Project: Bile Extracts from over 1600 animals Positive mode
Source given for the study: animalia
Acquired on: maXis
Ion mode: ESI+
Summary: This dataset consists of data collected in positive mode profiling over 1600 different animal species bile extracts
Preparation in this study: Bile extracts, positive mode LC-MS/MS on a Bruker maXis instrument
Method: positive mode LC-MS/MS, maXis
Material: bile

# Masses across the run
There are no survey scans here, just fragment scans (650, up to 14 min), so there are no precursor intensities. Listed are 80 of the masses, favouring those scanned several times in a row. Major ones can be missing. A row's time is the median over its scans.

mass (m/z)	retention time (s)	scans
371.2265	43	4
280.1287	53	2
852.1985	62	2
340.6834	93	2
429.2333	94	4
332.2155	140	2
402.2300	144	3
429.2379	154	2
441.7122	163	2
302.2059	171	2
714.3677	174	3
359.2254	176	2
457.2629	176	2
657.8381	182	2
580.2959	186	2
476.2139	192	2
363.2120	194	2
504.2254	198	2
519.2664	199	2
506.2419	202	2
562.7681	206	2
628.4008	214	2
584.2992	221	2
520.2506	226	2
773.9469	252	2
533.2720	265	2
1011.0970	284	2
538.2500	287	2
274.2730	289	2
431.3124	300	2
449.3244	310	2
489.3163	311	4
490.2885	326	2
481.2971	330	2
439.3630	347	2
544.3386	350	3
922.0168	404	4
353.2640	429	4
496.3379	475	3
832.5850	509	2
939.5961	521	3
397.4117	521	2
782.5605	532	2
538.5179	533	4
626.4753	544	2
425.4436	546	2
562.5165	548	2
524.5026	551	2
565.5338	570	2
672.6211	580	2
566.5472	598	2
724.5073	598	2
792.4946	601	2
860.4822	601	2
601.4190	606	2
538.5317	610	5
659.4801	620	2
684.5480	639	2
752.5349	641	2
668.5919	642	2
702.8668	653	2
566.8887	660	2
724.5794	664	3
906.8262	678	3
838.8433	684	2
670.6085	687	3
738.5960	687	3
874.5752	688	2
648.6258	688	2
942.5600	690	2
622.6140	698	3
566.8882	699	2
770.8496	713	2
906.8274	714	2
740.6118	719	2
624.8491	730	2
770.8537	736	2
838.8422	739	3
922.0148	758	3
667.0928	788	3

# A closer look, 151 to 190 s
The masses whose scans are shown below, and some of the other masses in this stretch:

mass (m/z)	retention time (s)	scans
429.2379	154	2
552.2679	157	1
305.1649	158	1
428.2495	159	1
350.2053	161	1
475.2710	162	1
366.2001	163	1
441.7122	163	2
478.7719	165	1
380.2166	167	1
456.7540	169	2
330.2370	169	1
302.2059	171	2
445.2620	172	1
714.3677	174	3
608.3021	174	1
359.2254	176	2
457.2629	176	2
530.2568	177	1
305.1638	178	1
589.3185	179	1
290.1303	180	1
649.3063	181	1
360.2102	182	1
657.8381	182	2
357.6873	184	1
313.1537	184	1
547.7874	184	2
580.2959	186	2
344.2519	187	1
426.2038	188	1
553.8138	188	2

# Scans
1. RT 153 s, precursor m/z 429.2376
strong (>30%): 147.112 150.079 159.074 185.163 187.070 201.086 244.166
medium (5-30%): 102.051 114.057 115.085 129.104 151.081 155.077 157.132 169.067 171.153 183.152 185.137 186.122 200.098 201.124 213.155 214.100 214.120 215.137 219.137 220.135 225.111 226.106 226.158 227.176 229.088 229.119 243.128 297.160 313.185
Mass differences fit C8H13NO5 to 226.158. Low-mass fragments fit 115.085 C5H11N2O+.

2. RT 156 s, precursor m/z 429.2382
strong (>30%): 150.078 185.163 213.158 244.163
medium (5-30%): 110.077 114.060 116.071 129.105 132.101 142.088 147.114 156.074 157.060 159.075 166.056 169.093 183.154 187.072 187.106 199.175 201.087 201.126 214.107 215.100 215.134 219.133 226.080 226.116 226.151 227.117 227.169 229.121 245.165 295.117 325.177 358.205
Low-mass fragments fit 142.088 C7H12NO2+, 116.071 C5H10NO2+.

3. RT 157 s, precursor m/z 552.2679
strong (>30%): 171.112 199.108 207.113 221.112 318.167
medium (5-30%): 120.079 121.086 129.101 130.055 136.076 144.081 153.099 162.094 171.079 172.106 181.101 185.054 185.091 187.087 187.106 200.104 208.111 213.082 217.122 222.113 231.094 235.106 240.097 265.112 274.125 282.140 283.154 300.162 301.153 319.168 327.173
C25H38N5O9+; most likely C25H37N5O9 as [M+H]+. No structure assigned. Likely class: Polypeptides.
Peaks:
- 120.079 C8H10N+
- 121.086 C5H13O3+
- 136.076 C8H10NO+
- 144.081 C10H10N+
- 171.112 C8H15N2O2+
- 181.101 C14H13+
- 185.054 C7H9N2O4+
- 185.091 C8H13N2O3+
- 187.087 C11H11N2O+
- 199.108 C9H15N2O3+
- 207.113 C11H15N2O2+
- 208.111 C15H14N+
- 213.082 C4H13N4O6+
- 217.122 C14H17O2+
- 221.112 C8H17N2O5+
- 231.094 C4H15N4O7+
- 235.106 C12H15N2O3+
- 240.097 C10H14N3O4+
- 265.112 C8H17N4O6+
- 282.140 C8H20N5O6+
Ranked candidates for C25H37N5O9 [M+H]+:
- CC(O)C(NC(=O)C(NC(=O)C1CCCN1C(=O)C(Cc1ccccc1)NC(=O)C(N)CO)C(C)O)C(=O)O (in silico) (19%)
- not listed (81%)

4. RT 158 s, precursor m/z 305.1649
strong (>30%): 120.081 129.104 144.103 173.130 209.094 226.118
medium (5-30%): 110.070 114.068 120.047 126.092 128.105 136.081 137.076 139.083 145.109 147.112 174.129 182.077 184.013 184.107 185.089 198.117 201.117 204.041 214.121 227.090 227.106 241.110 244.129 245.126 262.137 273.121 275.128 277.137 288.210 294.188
Low-mass fragments fit 144.103 C7H14NO2+, 120.081 C8H10N+. Often a marker: 120.081 (phenylalanine immonium); isomers are possible.

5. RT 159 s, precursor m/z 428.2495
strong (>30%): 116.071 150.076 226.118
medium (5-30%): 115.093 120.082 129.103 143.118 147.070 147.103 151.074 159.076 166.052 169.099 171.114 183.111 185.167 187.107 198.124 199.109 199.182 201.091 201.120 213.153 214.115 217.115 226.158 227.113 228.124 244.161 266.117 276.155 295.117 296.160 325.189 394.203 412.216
Tentative composition C19H34N5O6+. The call may need more than this one scan.
Peaks:
- 116.071 C5H10NO2+
- 120.082 C8H10N+
- 129.103 C6H13N2O+
- 143.118 C7H15N2O+
- 159.076 C6H11N2O3+
- 171.114 C8H15N2O2+
- 183.111 C9H15N2O2+
- 187.107 C8H15N2O3+
- 198.124 C9H16N3O2+
- 199.182 C11H23N2O+
- 201.091 C13H13O2+
- 226.118 C10H16N3O3+
- 226.158 C16H20N+
- 227.113 C9H15N4O3+
- 266.117 C17H16NO2+
- 276.155 C11H22N3O5+ loss of C8H12N2O
- 295.117 C15H19O6+ loss of C4H15N5
- 296.160 C14H22N3O4+ loss of C5H12N2O2
- 412.216 C18H30N5O6+ loss of CH4

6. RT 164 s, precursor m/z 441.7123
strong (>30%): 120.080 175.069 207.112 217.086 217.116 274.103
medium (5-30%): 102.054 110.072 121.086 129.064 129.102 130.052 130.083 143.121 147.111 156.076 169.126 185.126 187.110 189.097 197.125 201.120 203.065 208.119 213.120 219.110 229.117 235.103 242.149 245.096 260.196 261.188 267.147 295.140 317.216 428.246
Low-mass fragments fit 147.111 C6H15N2O2+, 102.054 C4H8NO2+.

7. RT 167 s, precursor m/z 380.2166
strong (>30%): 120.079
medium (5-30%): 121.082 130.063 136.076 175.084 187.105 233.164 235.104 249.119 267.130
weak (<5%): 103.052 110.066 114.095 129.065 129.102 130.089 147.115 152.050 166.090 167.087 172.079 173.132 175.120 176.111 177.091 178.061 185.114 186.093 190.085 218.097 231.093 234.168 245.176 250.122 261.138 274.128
Tentative composition C19H30N3O5+. This ion alone may not settle the call.
Peaks:
- 120.079 C8H10N+
- 129.102 C6H13N2O+
- 136.076 C8H10NO+
- 147.115 C11H15+
- 177.091 C11H13O2+
- 233.164 C14H21N2O+ loss of C5H9NO4
- 261.138 C18H17N2+

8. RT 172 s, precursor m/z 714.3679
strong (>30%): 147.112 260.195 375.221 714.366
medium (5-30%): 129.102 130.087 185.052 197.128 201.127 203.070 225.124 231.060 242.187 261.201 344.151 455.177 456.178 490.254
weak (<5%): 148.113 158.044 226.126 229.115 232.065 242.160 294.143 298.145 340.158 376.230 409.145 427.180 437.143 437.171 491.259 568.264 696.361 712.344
Unknown.

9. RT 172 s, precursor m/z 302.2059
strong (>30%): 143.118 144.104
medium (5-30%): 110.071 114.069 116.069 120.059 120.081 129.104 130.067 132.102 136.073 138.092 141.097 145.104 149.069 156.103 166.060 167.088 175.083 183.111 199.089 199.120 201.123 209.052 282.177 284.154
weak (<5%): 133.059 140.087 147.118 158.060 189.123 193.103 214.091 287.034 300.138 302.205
Tentative composition C14H28N3O4+.
Peaks:
- 110.071 C5H8N3+ loss of C9H20O4
- 120.081 C8H10N+
- 129.104 C6H13N2O+ loss of C8H15NO3
- 132.102 C6H14NO2+ loss of C8H14N2O2
- 133.059 C4H9N2O3+ loss of C10H19NO
- 138.092 C8H12NO+ loss of C6H16N2O3
- 143.118 C7H15N2O+ loss of C7H13NO3
- 149.069 C8H9N2O+
- 156.103 C8H14NO2+ loss of C6H14N2O2
- 158.060 C10H8NO+
- 166.060 C7H8N3O2+
- 183.111 C9H15N2O2+ loss of C5H13NO2
- 189.123 C8H17N2O3+ loss of C6H11NO
- 201.123 C9H17N2O3+ loss of C5H11NO
- 302.205 precursor
Ranked candidates for C14H27N3O4 [M+H]+:
- Gly-Ile-Ile, CCC(C)C(NC(=O)C(NC(=O)CN)C(C)CC)C(=O)O (7%)
- Gly-Leu-Ile, CCC(C)C(NC(=O)C(CC(C)C)NC(=O)CN)C(=O)O (5%)
- Gly-Ile-Leu, CCC(C)C(NC(=O)CN)C(=O)NC(CC(C)C)C(=O)O (4%)
- Ala-Val-Ile, CCC(C)C(NC(=O)C(NC(=O)C(C)N)C(C)C)C(=O)O (3%)
- not listed (81%)

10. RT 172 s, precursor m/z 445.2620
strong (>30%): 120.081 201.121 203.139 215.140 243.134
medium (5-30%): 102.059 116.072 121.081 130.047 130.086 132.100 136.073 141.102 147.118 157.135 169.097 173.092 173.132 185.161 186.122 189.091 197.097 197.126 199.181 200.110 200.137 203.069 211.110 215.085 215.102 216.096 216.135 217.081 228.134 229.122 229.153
Low-mass fragments fit 157.135 C8H17N2O+, 120.081 C8H10N+. Often a marker: 120.081 (phenylalanine immonium); isomers are possible.

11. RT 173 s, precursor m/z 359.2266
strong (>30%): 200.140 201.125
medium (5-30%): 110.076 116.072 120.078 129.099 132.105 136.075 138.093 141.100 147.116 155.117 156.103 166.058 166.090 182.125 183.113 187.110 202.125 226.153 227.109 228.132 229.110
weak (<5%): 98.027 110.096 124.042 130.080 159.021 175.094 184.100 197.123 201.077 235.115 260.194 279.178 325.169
Tentatively Asn-Ile-Leu, CCC(C)C(NC(=O)C(N)CC(N)=O)C(=O)NC(CC(C)C)C(=O)O or a related isomer (C16H30N4O5, [M+H]+).
Peaks:
- 136.075 C8H10NO+
- 147.116 C11H15+
- 155.117 C8H15N2O+
- 156.103 C8H14NO2+
- 183.113 C9H15N2O2+ loss of C7H16N2O3
- 187.110 C13H15O+
- 197.123 C5H17N4O4+ loss of C11H14O
- 200.140 C9H18N3O2+ loss of C7H13NO3
- 201.077 C9H13O5+ loss of C7H18N4
- 201.125 C9H17N2O3+ loss of C7H14N2O2
- 226.153 C11H20N3O2+ loss of C5H11NO3
- 228.132 C10H18N3O3+ loss of C6H13NO2

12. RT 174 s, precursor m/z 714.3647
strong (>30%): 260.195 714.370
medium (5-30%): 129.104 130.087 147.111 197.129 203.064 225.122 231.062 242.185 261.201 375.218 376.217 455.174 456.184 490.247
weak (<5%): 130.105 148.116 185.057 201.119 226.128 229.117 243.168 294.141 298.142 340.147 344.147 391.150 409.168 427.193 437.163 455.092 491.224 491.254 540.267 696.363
Low-mass fragments fit 147.111 C6H15N2O2+, 129.104 C6H13N2O+. Candidate ion formulas, none certain: C31H52N7O12+, score 0.22.

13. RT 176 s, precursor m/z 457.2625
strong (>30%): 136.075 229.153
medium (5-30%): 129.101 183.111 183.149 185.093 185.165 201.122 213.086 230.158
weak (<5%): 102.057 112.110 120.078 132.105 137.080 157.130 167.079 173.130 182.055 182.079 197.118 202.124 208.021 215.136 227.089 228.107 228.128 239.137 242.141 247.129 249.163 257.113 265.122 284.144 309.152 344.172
The ion is C21H37N4O7+.
Peaks:
- 129.101 C6H13N2O+
- 136.075 C8H10NO+
- 183.111 C9H15N2O2+
- 183.149 C10H19N2O+
- 185.093 C8H13N2O3+
- 185.165 C10H21N2O+
- 201.122 C9H17N2O3+
- 213.086 C9H13N2O4+
- 215.136 C10H19N2O3+
- 229.153 C11H21N2O3+
- 249.163 C19H21+

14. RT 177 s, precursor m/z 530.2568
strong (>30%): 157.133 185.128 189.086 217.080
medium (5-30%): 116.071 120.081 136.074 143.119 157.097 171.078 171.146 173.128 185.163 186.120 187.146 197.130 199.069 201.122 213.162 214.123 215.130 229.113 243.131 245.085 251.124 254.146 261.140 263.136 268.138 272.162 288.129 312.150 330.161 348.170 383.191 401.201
Low-mass fragments fit 120.081 C8H10N+, 116.071 C5H10NO2+. Often a marker: 120.081 (phenylalanine immonium); isomers are possible.

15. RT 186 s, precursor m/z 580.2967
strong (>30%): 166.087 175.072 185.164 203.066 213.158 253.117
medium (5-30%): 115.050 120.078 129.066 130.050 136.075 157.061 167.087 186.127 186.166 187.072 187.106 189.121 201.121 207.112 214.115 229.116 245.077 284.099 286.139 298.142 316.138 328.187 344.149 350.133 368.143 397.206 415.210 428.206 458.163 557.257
Tentative composition C27H42N5O9+. A better scan would help confirm this.
Peaks:
- 115.050 C4H7N2O2+
- 129.066 C5H9N2O2+
- 130.050 C5H8NO3+
- 136.075 C8H10NO+
- 157.061 C6H9N2O3+
- 166.087 C9H12NO2+
- 167.087 C13H11+
- 175.072 C6H11N2O4+
- 185.164 C10H21N2O+
- 186.127 C13H16N+
- 187.072 C7H11N2O4+
- 187.106 C8H15N2O3+
- 203.066 C7H11N2O5+
- 207.112 C11H15N2O2+
- 213.158 C11H21N2O2+
- 245.077 C9H13N2O6+
- 253.117 C12H17N2O4+
- 286.139 C12H20N3O5+
- 344.149 C19H22NO5+
- 397.206 C18H29N4O6+ loss of C9H13NO3

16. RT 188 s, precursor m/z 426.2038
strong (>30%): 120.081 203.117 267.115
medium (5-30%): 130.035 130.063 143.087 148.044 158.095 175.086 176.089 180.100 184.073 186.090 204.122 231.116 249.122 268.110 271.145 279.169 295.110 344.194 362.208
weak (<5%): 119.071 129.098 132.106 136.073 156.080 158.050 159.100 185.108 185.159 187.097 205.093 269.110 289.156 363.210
C20H32N3O5S+; most likely C20H31N3O5S as [M+H]+. No structure assigned. Likely class: Polypeptides.
Peaks:
- 120.081 C8H10N+
- 130.063 C9H8N+
- 143.087 C8H15S+
- 148.044 C5H10NO2S+
- 156.080 C11H10N+
- 158.095 C11H12N+
- 175.086 C10H11N2O+
- 186.090 C12H12NO+
- 203.117 C12H15N2O+
- 249.122 C13H17N2O3+ loss of C7H15NO2S
- 267.115 C13H19N2O2S+ loss of C7H13NO3
- 268.110 C12H18N3O2S+ loss of C8H14O3
- 279.169 C15H23N2O3+ loss of C5H9NO2S
- 295.110 C14H19N2O3S+ loss of C6H13NO2
- 344.194 C19H26N3O3+
Ranked candidates for C20H31N3O5S [M+H]+:
- CC(C)CC(NC(=O)C(Cc1ccccc1)NC(=O)C(N)CCS(C)=O)C(=O)O (in silico) (9%)
- CCC(C)C(NC(=O)C(Cc1ccccc1)NC(=O)C(N)CCS(C)=O)C(=O)O (in silico) (7%)
- not listed (84%)

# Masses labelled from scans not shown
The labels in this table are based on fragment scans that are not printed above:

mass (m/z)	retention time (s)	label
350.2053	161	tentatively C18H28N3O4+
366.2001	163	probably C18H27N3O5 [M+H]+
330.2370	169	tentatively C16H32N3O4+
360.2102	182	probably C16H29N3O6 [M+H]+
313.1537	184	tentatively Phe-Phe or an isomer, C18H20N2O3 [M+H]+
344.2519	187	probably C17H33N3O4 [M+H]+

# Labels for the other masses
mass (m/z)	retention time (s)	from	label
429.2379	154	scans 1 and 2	unknown
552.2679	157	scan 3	probably C25H37N5O9 [M+H]+
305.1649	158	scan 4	unknown
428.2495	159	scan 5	tentatively C19H34N5O6+
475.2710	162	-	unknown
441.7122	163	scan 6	unknown
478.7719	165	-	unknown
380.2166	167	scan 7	tentatively C19H30N3O5+
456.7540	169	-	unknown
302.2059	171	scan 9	tentatively C14H28N3O4+
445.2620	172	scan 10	unknown
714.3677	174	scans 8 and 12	unknown
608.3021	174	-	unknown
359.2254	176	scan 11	tentatively Asn-Ile-Leu or an isomer, C16H30N4O5 [M+H]+
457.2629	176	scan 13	C21H37N4O7+
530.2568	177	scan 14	unknown
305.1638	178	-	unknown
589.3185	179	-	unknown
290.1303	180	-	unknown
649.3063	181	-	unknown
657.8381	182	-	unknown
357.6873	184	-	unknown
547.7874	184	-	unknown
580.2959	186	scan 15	tentatively C27H42N5O9+
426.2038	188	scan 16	probably C20H31N3O5S [M+H]+
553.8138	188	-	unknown